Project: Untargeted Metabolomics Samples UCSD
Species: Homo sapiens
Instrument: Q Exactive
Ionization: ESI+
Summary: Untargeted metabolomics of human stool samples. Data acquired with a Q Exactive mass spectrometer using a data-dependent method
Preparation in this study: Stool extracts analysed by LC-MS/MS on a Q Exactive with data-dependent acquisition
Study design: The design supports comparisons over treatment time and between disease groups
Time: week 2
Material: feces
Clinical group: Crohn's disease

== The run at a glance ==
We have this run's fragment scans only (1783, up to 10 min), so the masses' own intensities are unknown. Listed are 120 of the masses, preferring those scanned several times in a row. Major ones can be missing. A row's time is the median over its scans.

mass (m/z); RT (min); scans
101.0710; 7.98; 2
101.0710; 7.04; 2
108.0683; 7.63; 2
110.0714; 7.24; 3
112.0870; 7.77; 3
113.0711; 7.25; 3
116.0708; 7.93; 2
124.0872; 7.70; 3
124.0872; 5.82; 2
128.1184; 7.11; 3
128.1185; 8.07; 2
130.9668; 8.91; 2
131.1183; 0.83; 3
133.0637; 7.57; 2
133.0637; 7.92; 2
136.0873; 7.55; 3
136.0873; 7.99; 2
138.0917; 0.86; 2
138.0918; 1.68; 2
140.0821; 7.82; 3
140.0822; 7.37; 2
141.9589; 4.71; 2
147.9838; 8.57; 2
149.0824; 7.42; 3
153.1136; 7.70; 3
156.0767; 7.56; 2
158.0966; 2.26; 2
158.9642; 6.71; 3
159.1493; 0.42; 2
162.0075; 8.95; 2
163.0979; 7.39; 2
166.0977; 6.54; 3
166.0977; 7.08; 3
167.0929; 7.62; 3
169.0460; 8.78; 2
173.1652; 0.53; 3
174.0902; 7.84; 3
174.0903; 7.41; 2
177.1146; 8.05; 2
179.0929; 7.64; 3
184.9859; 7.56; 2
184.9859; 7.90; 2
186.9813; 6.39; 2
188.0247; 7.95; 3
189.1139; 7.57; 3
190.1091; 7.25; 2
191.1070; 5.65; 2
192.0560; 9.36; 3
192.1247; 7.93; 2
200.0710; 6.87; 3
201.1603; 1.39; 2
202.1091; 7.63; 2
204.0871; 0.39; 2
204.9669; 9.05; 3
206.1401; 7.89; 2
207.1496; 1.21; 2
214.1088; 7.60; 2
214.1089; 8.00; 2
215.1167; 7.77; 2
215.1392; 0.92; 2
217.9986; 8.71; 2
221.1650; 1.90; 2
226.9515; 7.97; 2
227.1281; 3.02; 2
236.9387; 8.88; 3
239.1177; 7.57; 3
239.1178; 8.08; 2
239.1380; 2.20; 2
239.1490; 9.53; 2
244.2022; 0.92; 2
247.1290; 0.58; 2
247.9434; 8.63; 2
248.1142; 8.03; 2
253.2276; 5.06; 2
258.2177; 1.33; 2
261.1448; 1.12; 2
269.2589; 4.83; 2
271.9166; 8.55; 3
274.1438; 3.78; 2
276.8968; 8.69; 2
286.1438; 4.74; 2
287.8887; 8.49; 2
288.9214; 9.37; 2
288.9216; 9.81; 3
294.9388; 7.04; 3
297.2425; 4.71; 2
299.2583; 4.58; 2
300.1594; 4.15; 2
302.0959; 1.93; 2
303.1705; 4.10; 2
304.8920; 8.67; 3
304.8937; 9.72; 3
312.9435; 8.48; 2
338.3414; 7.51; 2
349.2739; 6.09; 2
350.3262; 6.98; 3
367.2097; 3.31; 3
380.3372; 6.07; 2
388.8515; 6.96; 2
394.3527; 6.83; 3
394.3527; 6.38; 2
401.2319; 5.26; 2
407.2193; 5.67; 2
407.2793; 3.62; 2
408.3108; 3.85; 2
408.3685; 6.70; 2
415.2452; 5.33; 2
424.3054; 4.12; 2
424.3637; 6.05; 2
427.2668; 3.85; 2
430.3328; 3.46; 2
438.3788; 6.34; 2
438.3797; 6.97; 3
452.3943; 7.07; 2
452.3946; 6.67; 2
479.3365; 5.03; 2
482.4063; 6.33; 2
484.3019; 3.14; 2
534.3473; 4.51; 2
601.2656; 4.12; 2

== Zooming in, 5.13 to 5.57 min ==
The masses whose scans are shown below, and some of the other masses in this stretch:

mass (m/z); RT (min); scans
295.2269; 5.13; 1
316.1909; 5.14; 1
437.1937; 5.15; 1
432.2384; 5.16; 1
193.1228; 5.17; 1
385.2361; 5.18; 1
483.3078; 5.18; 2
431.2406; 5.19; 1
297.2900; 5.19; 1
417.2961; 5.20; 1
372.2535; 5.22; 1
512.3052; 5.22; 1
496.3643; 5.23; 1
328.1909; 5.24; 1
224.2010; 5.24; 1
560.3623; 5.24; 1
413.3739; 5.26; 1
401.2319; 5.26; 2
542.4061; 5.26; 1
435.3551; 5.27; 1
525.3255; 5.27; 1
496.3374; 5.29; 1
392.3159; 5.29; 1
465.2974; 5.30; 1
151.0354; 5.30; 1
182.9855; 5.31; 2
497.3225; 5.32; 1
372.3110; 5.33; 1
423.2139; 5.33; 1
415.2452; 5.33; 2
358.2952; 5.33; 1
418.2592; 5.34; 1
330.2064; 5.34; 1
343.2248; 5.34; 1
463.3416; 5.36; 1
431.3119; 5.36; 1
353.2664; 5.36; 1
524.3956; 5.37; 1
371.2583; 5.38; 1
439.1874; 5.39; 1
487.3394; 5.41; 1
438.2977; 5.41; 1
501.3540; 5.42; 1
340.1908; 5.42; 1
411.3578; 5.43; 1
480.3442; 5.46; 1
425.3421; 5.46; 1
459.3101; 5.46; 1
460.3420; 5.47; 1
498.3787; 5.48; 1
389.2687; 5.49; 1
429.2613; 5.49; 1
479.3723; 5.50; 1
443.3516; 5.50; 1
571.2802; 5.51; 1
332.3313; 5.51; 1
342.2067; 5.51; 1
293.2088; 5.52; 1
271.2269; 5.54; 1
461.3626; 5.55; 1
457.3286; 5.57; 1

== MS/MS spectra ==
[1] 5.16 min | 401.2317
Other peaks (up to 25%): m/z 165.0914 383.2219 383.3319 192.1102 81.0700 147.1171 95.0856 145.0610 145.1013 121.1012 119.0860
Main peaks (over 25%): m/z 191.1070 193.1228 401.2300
Ion formula probably C24H33O5+.
Peak formulas, by exact mass: 401.2300 C24H33O5+ precursor; 383.2219 C24H31O4+; 193.1228 C12H17O2+; 191.1070 C12H15O2+; 165.0914 C10H13O2+; 147.1171 C11H15+; 145.1013 C11H13+; 121.1012 C9H13+; 119.0860 C9H11+; 95.0856 C7H11+; 81.0700 C6H9+

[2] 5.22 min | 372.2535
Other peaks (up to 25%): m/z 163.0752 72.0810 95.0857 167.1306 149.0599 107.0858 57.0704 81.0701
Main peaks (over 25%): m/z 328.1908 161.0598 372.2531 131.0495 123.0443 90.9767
C23H34NO3+; most likely C23H33NO3 as [M+H]+. No structure assigned.
Peak formulas, by exact mass: 372.2531 C23H34NO3+ precursor; 328.1908 C20H26NO3+; 163.0752 C10H11O2+; 161.0598 C10H9O2+; 149.0599 C9H9O2+; 131.0495 C9H7O+; 123.0443 C7H7O2+; 107.0858 C8H11+; 95.0857 C7H11+; 81.0701 C6H9+; 72.0810 C4H10N+; 57.0704 C4H9+
Chance of each structure for C23H33NO3 [M+H]+: 0.12 CC(C)CNC(=O)C=CC=CCCCCCCC=Cc1ccc(O)c(O)c1 (in silico); 0.04 CC(C)CNC(=O)C=CCCCCCCCC=Cc1ccc2c(c1)OCO2; 0.03 O=C(C=CCCCCCCCCC=Cc1ccc(O)c(O)c1)N1CCCC1 (in silico); 0.81 none of these

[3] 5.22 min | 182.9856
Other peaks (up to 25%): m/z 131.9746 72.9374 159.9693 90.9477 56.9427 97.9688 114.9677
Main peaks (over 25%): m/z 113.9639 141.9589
Likely inorganic or metal-containing ion.

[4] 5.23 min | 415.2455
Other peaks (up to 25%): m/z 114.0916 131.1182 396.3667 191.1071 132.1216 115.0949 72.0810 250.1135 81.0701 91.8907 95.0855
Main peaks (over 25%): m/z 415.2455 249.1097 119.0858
Fragments with one fitting formula: 131.1182 C6H15N2O+, 119.0858 C9H11+, 114.0916 C6H12NO+, 95.0855 C7H11+, 81.0701 C6H9+, 72.0810 C4H10N+. Formula: undetermined. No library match.

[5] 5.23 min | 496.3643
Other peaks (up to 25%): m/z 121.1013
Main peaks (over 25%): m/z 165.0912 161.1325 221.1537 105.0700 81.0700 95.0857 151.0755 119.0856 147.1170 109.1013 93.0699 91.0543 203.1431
C28H50NO6+; most likely C28H46O6 as [M+NH4]+. No structure assigned.
Peak formulas, by exact mass: 221.1537 C14H21O2+; 203.1431 C14H19O+; 165.0912 C10H13O2+; 161.1325 C12H17+; 151.0755 C9H11O2+; 147.1170 C11H15+; 121.1013 C9H13+; 119.0856 C9H11+; 109.1013 C8H13+; 105.0700 C8H9+; 95.0857 C7H11+; 93.0699 C7H9+; 91.0543 C7H7+; 81.0700 C6H9+

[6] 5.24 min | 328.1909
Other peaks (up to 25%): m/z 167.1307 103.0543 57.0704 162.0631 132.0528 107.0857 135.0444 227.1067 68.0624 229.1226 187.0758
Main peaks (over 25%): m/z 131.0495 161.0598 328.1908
The ion is C20H26NO3+. Class: Benzodioxoles.
Peak formulas, by exact mass: 328.1908 C20H26NO3+ precursor; 229.1226 C15H17O2+; 227.1067 C15H15O2+; 161.0598 C10H9O2+; 135.0444 C8H7O2+; 131.0495 C9H7O+; 107.0857 C8H11+; 103.0543 C8H7+; 57.0704 C4H9+

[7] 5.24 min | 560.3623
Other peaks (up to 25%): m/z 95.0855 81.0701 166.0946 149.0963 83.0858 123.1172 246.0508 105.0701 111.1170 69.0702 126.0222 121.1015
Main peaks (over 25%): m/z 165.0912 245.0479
C29H54NO7S+; most likely C29H50O7S as [M+NH4]+. No structure assigned. Class: Prenol lipids.
Peak formulas, by exact mass: 245.0479 C10H13O5S+; 165.0912 C10H13O2+; 149.0963 C10H13O+; 123.1172 C9H15+; 121.1015 C9H13+; 111.1170 C8H15+; 105.0701 C8H9+; 95.0855 C7H11+; 83.0858 C6H11+; 81.0701 C6H9+; 69.0702 C5H9+

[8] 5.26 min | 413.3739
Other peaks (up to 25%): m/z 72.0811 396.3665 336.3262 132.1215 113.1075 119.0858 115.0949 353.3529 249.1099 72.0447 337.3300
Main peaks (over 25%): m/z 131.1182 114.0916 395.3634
C24H49N2O3+; most likely C24H48N2O3 as [M+H]+. No structure assigned.
Peak formulas, by exact mass: 395.3634 C24H47N2O2+; 336.3262 C22H42NO+; 131.1182 C6H15N2O+; 119.0858 C9H11+; 114.0916 C6H12NO+; 113.1075 C6H13N2+; 72.0811 C4H10N+
Chance of each structure for C24H48N2O3 [M+H]+: 0.17 CCCCCCC(O)CCCCCCCCCCC(=O)NCCCCNC(C)=O (in silico); 0.83 none of these

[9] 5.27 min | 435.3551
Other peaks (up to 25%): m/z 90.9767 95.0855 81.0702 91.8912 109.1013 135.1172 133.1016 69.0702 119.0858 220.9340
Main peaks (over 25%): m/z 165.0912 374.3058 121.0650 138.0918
Comes out with scan 8, and together they fit one molecule, C24H48N2O3, as [M+H]+ there and [M+Na]+ here. So this ion is probably C24H48N2NaO3+.
Peak formulas, by exact mass: 165.0912 C10H13O2+; 138.0918 C8H12NO+; 135.1172 C10H15+; 133.1016 C10H13+; 121.0650 C8H9O+; 119.0858 C9H11+; 109.1013 C8H13+; 95.0855 C7H11+; 81.0702 C6H9+; 69.0702 C5H9+

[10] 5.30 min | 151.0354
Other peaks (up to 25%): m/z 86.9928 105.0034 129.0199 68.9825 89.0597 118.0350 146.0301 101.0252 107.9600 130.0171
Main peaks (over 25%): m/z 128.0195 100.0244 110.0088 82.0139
Probably not a sample metabolite as such: magnesium adduct ion, MgC5H7N2O2+.

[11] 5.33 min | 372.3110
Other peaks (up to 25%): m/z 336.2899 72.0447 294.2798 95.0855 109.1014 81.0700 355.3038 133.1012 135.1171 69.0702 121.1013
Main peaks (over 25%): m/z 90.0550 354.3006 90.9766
The ion is C21H42NO4+. Class: Carboxylic acids and derivatives.
Peak formulas, by exact mass: 354.3006 C21H40NO3+; 336.2899 C21H38NO2+; 294.2798 C19H36NO+; 135.1171 C10H15+; 133.1012 C10H13+; 121.1013 C9H13+; 109.1014 C8H13+; 95.0855 C7H11+; 90.0550 C3H8NO2+; 81.0700 C6H9+; 72.0447 C3H6NO+; 69.0702 C5H9+

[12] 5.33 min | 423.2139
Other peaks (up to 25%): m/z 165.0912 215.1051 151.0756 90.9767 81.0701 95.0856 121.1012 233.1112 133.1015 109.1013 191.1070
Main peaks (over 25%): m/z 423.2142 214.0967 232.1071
Tentatively CCCCC1=C2CCC=CC2(C2C3=C(CCC2O)C(CCCC)OC3=O)C(=O)O1 (C24H32O5, [M+Na]+). Another ion of the same compound would help confirm this.
Peak formulas, by exact mass: 423.2142 C24H32NaO5+ precursor; 232.1071 C12H17NaO3+•; 215.1051 C12H16NaO2+; 214.0967 C12H15NaO2+•; 191.1070 C12H15O2+; 165.0912 C10H13O2+; 151.0756 C9H11O2+; 133.1015 C10H13+; 121.1012 C9H13+; 109.1013 C8H13+; 95.0856 C7H11+; 81.0701 C6H9+

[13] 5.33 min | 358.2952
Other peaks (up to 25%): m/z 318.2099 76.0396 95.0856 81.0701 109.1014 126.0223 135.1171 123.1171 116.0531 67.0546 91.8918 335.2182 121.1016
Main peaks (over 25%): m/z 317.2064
The ion is C20H40NO4+. Much of the strong signal is not assigned to this ion.

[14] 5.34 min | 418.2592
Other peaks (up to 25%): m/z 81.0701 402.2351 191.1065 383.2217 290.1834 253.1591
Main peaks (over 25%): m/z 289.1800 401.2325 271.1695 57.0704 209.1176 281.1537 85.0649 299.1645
Comes out with scan 12, and the two masses fit one molecule, C24H32O5, as [M+Na]+ there and [M+NH4]+ here. That would make the ion C24H36NO5+.
Peak formulas, by exact mass: 401.2325 C24H33O5+; 383.2217 C24H31O4+; 299.1645 C19H23O3+; 289.1800 C18H25O3+; 271.1695 C18H23O2+; 253.1591 C18H21O+; 209.1176 C12H17O3+; 191.1065 C12H15O2+; 85.0649 C5H9O+; 81.0701 C6H9+; 57.0704 C4H9+
Chance of each structure for C24H32O5 [M+NH4]+: 0.18 CCCCC1=C2CCC=CC2(C2C3=C(CCC2O)C(CCCC)OC3=O)C(=O)O1; 0.82 none of these

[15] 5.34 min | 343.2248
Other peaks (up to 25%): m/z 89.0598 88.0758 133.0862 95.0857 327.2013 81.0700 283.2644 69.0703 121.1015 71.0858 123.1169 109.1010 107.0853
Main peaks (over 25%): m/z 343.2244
Ion formula probably C20H32NaO3+.
Peak formulas, by exact mass: 343.2244 C20H32NaO3+ precursor; 123.1169 C9H15+; 121.1015 C9H13+; 109.1010 C8H13+; 107.0853 C8H11+; 95.0857 C7H11+; 81.0700 C6H9+; 71.0858 C5H11+; 69.0703 C5H9+
Chance of each structure for C20H32O3 [M+Na]+: 0.10 vigulariol, C=C1CCC(C(C)C)C2C1C1CC(C)(O)C3CCC(C)(O3)C2O1; 0.90 none of these

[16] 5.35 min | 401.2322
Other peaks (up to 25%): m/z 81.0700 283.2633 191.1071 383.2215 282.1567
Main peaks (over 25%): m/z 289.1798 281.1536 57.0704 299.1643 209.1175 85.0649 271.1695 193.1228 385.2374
Elutes with scan 12, and the two masses fit one molecule, C24H32O5, as [M+Na]+ there and [M+H]+ here. So this ion is probably C24H33O5+.
Peak formulas, by exact mass: 383.2215 C24H31O4+; 299.1643 C19H23O3+; 289.1798 C18H25O3+; 281.1536 C19H21O2+; 271.1695 C18H23O2+; 209.1175 C12H17O3+; 193.1228 C12H17O2+; 191.1071 C12H15O2+; 85.0649 C5H9O+; 81.0700 C6H9+; 57.0704 C4H9+

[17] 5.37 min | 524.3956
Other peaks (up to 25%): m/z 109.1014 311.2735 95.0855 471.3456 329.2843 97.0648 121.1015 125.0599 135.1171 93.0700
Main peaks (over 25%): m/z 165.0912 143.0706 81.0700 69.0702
Ion formula probably C30H54NO6+.
Peak formulas, by exact mass: 471.3456 C30H47O4+; 329.2843 C23H37O+; 165.0912 C10H13O2+; 143.0706 C7H11O3+; 135.1171 C10H15+; 125.0599 C7H9O2+; 121.1015 C9H13+; 109.1014 C8H13+; 97.0648 C6H9O+; 95.0855 C7H11+; 93.0700 C7H9+; 81.0700 C6H9+; 69.0702 C5H9+

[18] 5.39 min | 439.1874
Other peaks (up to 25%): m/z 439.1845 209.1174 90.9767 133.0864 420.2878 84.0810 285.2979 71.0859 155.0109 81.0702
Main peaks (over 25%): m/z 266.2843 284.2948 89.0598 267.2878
Comes out with scan 12, and the two masses fit one molecule, C24H32O5, as [M+Na]+ there and [M+K]+ here. From this scan alone: Fragments with one fitting formula: 133.0864 C6H13O3+, 89.0598 C4H9O2+, 84.0810 C5H10N+, 81.0702 C6H9+, 71.0859 C5H11+. Formula: undetermined. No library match.

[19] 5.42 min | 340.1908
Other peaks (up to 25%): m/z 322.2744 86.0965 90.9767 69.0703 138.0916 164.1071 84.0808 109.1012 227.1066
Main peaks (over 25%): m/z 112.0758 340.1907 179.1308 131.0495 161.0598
The ion is C21H26NO3+. Class: Benzodioxoles.
Peak formulas, by exact mass: 340.1907 C21H26NO3+ precursor; 227.1066 C15H15O2+; 179.1308 C11H17NO+•; 164.1071 C10H14NO+; 161.0598 C10H9O2+; 138.0916 C8H12NO+; 131.0495 C9H7O+; 112.0758 C6H10NO+; 109.1012 C8H13+; 86.0965 C5H12N+; 84.0808 C5H10N+; 69.0703 C5H9+

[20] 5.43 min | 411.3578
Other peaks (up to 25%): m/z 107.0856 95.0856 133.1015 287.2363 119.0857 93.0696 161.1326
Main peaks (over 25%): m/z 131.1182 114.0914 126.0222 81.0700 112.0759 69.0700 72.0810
C24H47N2O3+; most likely C24H46N2O3 as [M+H]+. No structure assigned. This scan alone may not settle the call.
Peak formulas, by exact mass: 161.1326 C12H17+; 133.1015 C10H13+; 131.1182 C6H15N2O+; 119.0857 C9H11+; 114.0914 C6H12NO+; 112.0759 C6H10NO+; 107.0856 C8H11+; 95.0856 C7H11+; 93.0696 C7H9+; 81.0700 C6H9+; 72.0810 C4H10N+; 69.0700 C5H9+

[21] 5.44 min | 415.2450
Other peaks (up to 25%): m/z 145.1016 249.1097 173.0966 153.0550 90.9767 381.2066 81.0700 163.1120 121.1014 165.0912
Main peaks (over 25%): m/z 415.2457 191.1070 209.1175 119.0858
Fragments with one fitting formula: 163.1120 C11H15O+, 153.0550 C8H9O3+, 145.1016 C11H13+, 121.1014 C9H13+, 119.0858 C9H11+, 81.0700 C6H9+. Ranked ion formulas (unconfirmed): C20H35N2O7+, score 0.09. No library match.

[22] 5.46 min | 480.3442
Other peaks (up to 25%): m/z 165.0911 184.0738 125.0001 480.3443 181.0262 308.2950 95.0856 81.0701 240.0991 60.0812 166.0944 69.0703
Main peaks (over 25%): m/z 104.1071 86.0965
C24H51NO6P+; most likely C24H50NO6P as [M+H]+. No structure assigned. Class: Glycerophospholipids.
Peak formulas, by exact mass: 480.3443 C24H51NO6P+ precursor; 308.2950 C20H38NO+; 240.0991 C8H19NO5P+; 184.0738 C5H15NO4P+; 181.0262 C5H10O5P+; 165.0911 C10H13O2+; 125.0001 C2H6O4P+; 104.1071 C5H14NO+; 95.0856 C7H11+; 86.0965 C5H12N+; 81.0701 C6H9+; 60.0812 C3H10N+

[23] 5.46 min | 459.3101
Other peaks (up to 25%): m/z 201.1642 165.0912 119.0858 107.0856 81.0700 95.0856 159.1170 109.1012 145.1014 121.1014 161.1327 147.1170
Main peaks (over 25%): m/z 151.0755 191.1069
Ion formula probably C28H43O5+. Another ion of the same compound would help confirm this.
Peak formulas, by exact mass: 201.1642 C15H21+; 191.1069 C12H15O2+; 165.0912 C10H13O2+; 161.1327 C12H17+; 159.1170 C12H15+; 151.0755 C9H11O2+; 147.1170 C11H15+; 145.1014 C11H13+; 121.1014 C9H13+; 119.0858 C9H11+; 109.1012 C8H13+; 107.0856 C8H11+; 95.0856 C7H11+; 81.0700 C6H9+

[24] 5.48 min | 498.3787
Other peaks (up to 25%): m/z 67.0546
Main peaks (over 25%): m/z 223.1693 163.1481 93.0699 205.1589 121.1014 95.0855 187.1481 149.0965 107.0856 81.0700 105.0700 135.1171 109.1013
C28H52NO6+; most likely C28H48O6 as [M+NH4]+. No structure assigned.
Peak formulas, by exact mass: 223.1693 C14H23O2+; 205.1589 C14H21O+; 187.1481 C14H19+; 163.1481 C12H19+; 149.0965 C10H13O+; 135.1171 C10H15+; 121.1014 C9H13+; 109.1013 C8H13+; 107.0856 C8H11+; 105.0700 C8H9+; 95.0855 C7H11+; 93.0699 C7H9+; 81.0700 C6H9+; 67.0546 C5H7+

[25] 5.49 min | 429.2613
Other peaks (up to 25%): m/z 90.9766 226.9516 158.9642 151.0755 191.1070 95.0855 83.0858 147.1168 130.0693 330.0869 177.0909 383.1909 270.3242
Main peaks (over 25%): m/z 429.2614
Fragments with one fitting formula: 147.1168 C11H15+, 95.0855 C7H11+, 83.0858 C6H11+. Formula: undetermined. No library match.

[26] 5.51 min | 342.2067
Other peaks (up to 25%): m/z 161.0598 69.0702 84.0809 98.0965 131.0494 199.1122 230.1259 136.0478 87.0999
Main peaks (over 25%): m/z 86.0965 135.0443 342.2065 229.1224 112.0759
Level 2: Pipernonaline | C21H27NO3 | [M+H]+ | O=C(C=CCCCCC=Cc1ccc2c(c1)OCO2)N1CCCCC1. (Benzodioxoles).
Peak formulas, by exact mass: 342.2065 C21H28NO3+ precursor; 229.1224 C15H17O2+ (*C=CCCCCC=Cc1ccc2c(c1)OCO2); 199.1122 C14H15O+; 161.0598 C10H9O2+ (*CC=Cc1ccc2c(c1)OCO2); 135.0443 C8H7O2+; 131.0494 C9H7O+; 112.0759 C6H10NO+ (*C(=O)N1CCCCC1); 98.0965 C6H12N+; 86.0965 C5H12N+ (*N1CCCCC1); 84.0809 C5H10N+ tetrahydropyridinium (piperidine type); 69.0702 C5H9+

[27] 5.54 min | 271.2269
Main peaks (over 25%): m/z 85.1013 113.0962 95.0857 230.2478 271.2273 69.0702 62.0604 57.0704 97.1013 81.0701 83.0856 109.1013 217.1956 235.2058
C16H31O3+; most likely C16H30O3 as [M+H]+. No structure assigned. Class: Fatty Acyls.
Peak formulas, by exact mass: 271.2273 C16H31O3+ precursor; 235.2058 C16H27O+; 217.1956 C16H25+; 113.0962 C7H13O+; 109.1013 C8H13+; 97.1013 C7H13+; 95.0857 C7H11+; 85.1013 C6H13+; 83.0856 C6H11+; 81.0701 C6H9+; 69.0702 C5H9+; 57.0704 C4H9+

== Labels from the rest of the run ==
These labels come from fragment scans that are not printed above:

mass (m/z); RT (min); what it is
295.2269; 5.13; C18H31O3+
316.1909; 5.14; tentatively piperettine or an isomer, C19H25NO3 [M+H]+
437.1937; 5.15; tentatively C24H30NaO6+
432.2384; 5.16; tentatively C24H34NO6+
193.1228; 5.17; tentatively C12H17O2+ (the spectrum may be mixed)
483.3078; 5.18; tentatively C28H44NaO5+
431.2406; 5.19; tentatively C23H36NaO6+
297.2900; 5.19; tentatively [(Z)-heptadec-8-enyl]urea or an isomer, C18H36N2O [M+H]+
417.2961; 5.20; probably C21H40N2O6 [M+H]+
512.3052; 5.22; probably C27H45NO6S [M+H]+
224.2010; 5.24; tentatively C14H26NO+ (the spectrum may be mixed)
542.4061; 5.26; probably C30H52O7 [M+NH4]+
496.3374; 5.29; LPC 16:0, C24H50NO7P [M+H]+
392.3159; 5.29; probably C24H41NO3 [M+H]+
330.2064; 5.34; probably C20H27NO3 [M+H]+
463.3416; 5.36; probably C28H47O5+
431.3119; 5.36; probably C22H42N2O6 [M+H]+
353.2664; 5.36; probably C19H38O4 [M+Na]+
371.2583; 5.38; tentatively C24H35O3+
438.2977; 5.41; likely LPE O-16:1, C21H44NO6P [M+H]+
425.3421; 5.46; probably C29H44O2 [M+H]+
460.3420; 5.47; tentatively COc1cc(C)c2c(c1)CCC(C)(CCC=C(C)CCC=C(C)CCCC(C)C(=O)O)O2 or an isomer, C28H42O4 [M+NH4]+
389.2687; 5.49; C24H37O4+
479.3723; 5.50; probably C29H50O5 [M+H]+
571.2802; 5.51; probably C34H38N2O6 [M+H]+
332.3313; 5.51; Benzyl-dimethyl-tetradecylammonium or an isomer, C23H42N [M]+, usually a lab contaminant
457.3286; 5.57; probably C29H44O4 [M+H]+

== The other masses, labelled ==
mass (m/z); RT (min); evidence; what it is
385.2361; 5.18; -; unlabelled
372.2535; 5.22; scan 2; probably C23H33NO3 [M+H]+
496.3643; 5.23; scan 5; probably C28H46O6 [M+NH4]+
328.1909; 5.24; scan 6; C20H26NO3+
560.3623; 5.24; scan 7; probably C29H50O7S [M+NH4]+
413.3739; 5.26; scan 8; probably C24H48N2O3 [M+H]+
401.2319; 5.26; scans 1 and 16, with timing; probably [M+H]+ of the molecule that gives 423.2139 (C24H32O5)
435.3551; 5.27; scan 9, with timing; probably [M+Na]+ of the molecule that gives 413.3739 (C24H48N2O3)
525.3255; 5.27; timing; probably [M+H-H2O]+ of the molecule that gives 560.3623 (C29H50O7S)
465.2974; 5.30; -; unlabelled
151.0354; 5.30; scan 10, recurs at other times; probably a magnesium adduct ion (perhaps background, or a peak's tail)
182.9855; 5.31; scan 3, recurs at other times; probably an inorganic or metal-containing ion (perhaps background, or a peak's tail)
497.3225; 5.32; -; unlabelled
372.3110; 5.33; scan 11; C21H42NO4+
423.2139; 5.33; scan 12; tentatively CCCCC1=C2CCC=CC2(C2C3=C(CCC2O)C(CCCC)OC3=O)C(=O)O1, C24H32O5 [M+Na]+
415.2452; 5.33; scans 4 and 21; unlabelled
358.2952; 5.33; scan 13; probably C20H40NO4+ (the spectrum may be mixed)
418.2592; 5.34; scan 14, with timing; probably [M+NH4]+ of the molecule that gives 423.2139 (C24H32O5)
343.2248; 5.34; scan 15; tentatively C20H32NaO3+
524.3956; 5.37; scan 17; tentatively C30H54NO6+
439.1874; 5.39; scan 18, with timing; probably [M+K]+ of the molecule that gives 423.2139 (C24H32O5)
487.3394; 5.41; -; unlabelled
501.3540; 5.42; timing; probably [M+Na]+ of the molecule that gives 479.3723 (C29H50O5)
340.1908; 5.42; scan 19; C21H26NO3+
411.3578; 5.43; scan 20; probably C24H46N2O3 [M+H]+
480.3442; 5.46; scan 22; probably C24H50NO6P [M+H]+
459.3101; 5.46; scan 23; tentatively C28H43O5+
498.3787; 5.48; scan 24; probably C28H48O6 [M+NH4]+
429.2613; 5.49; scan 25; unlabelled
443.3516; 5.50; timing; probably [M+H-2H2O]+ of the molecule that gives 479.3723 (C29H50O5)
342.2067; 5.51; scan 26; putatively Pipernonaline, C21H27NO3 [M+H]+
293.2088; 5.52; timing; probably [M+Na]+ of the molecule that gives 271.2269 (C16H30O3)
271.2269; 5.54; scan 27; probably C16H30O3 [M+H]+
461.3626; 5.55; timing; probably [M+H-H2O]+ of the molecule that gives 479.3723 (C29H50O5)

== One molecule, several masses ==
- At 5.24 min, 2 masses probably come from one molecule, C29H50O7S: 560.3623 [M+NH4]+ and 525.3255 [M+H-H2O]+.
- At 5.26 min, 2 masses probably come from one molecule, C24H48N2O3: 413.3739 [M+H]+ and 435.3551 [M+Na]+.
- At 5.33 min, 4 masses probably come from one molecule, tentatively CCCCC1=C2CCC=CC2(C2C3=C(CCC2O)C(CCCC)OC3=O)C(=O)O1 (C24H32O5): 423.2139 [M+Na]+, 401.2319 [M+H]+, 418.2592 [M+NH4]+ and 439.1874 [M+K]+.
- At 5.50 min, 4 masses probably come from one molecule, C29H50O5: 479.3723 [M+H]+, 501.3540 [M+Na]+, 461.3626 [M+H-H2O]+ and 443.3516 [M+H-2H2O]+.
- At 5.54 min, 2 masses probably come from one molecule, C16H30O3: 271.2269 [M+H]+ and 293.2088 [M+Na]+.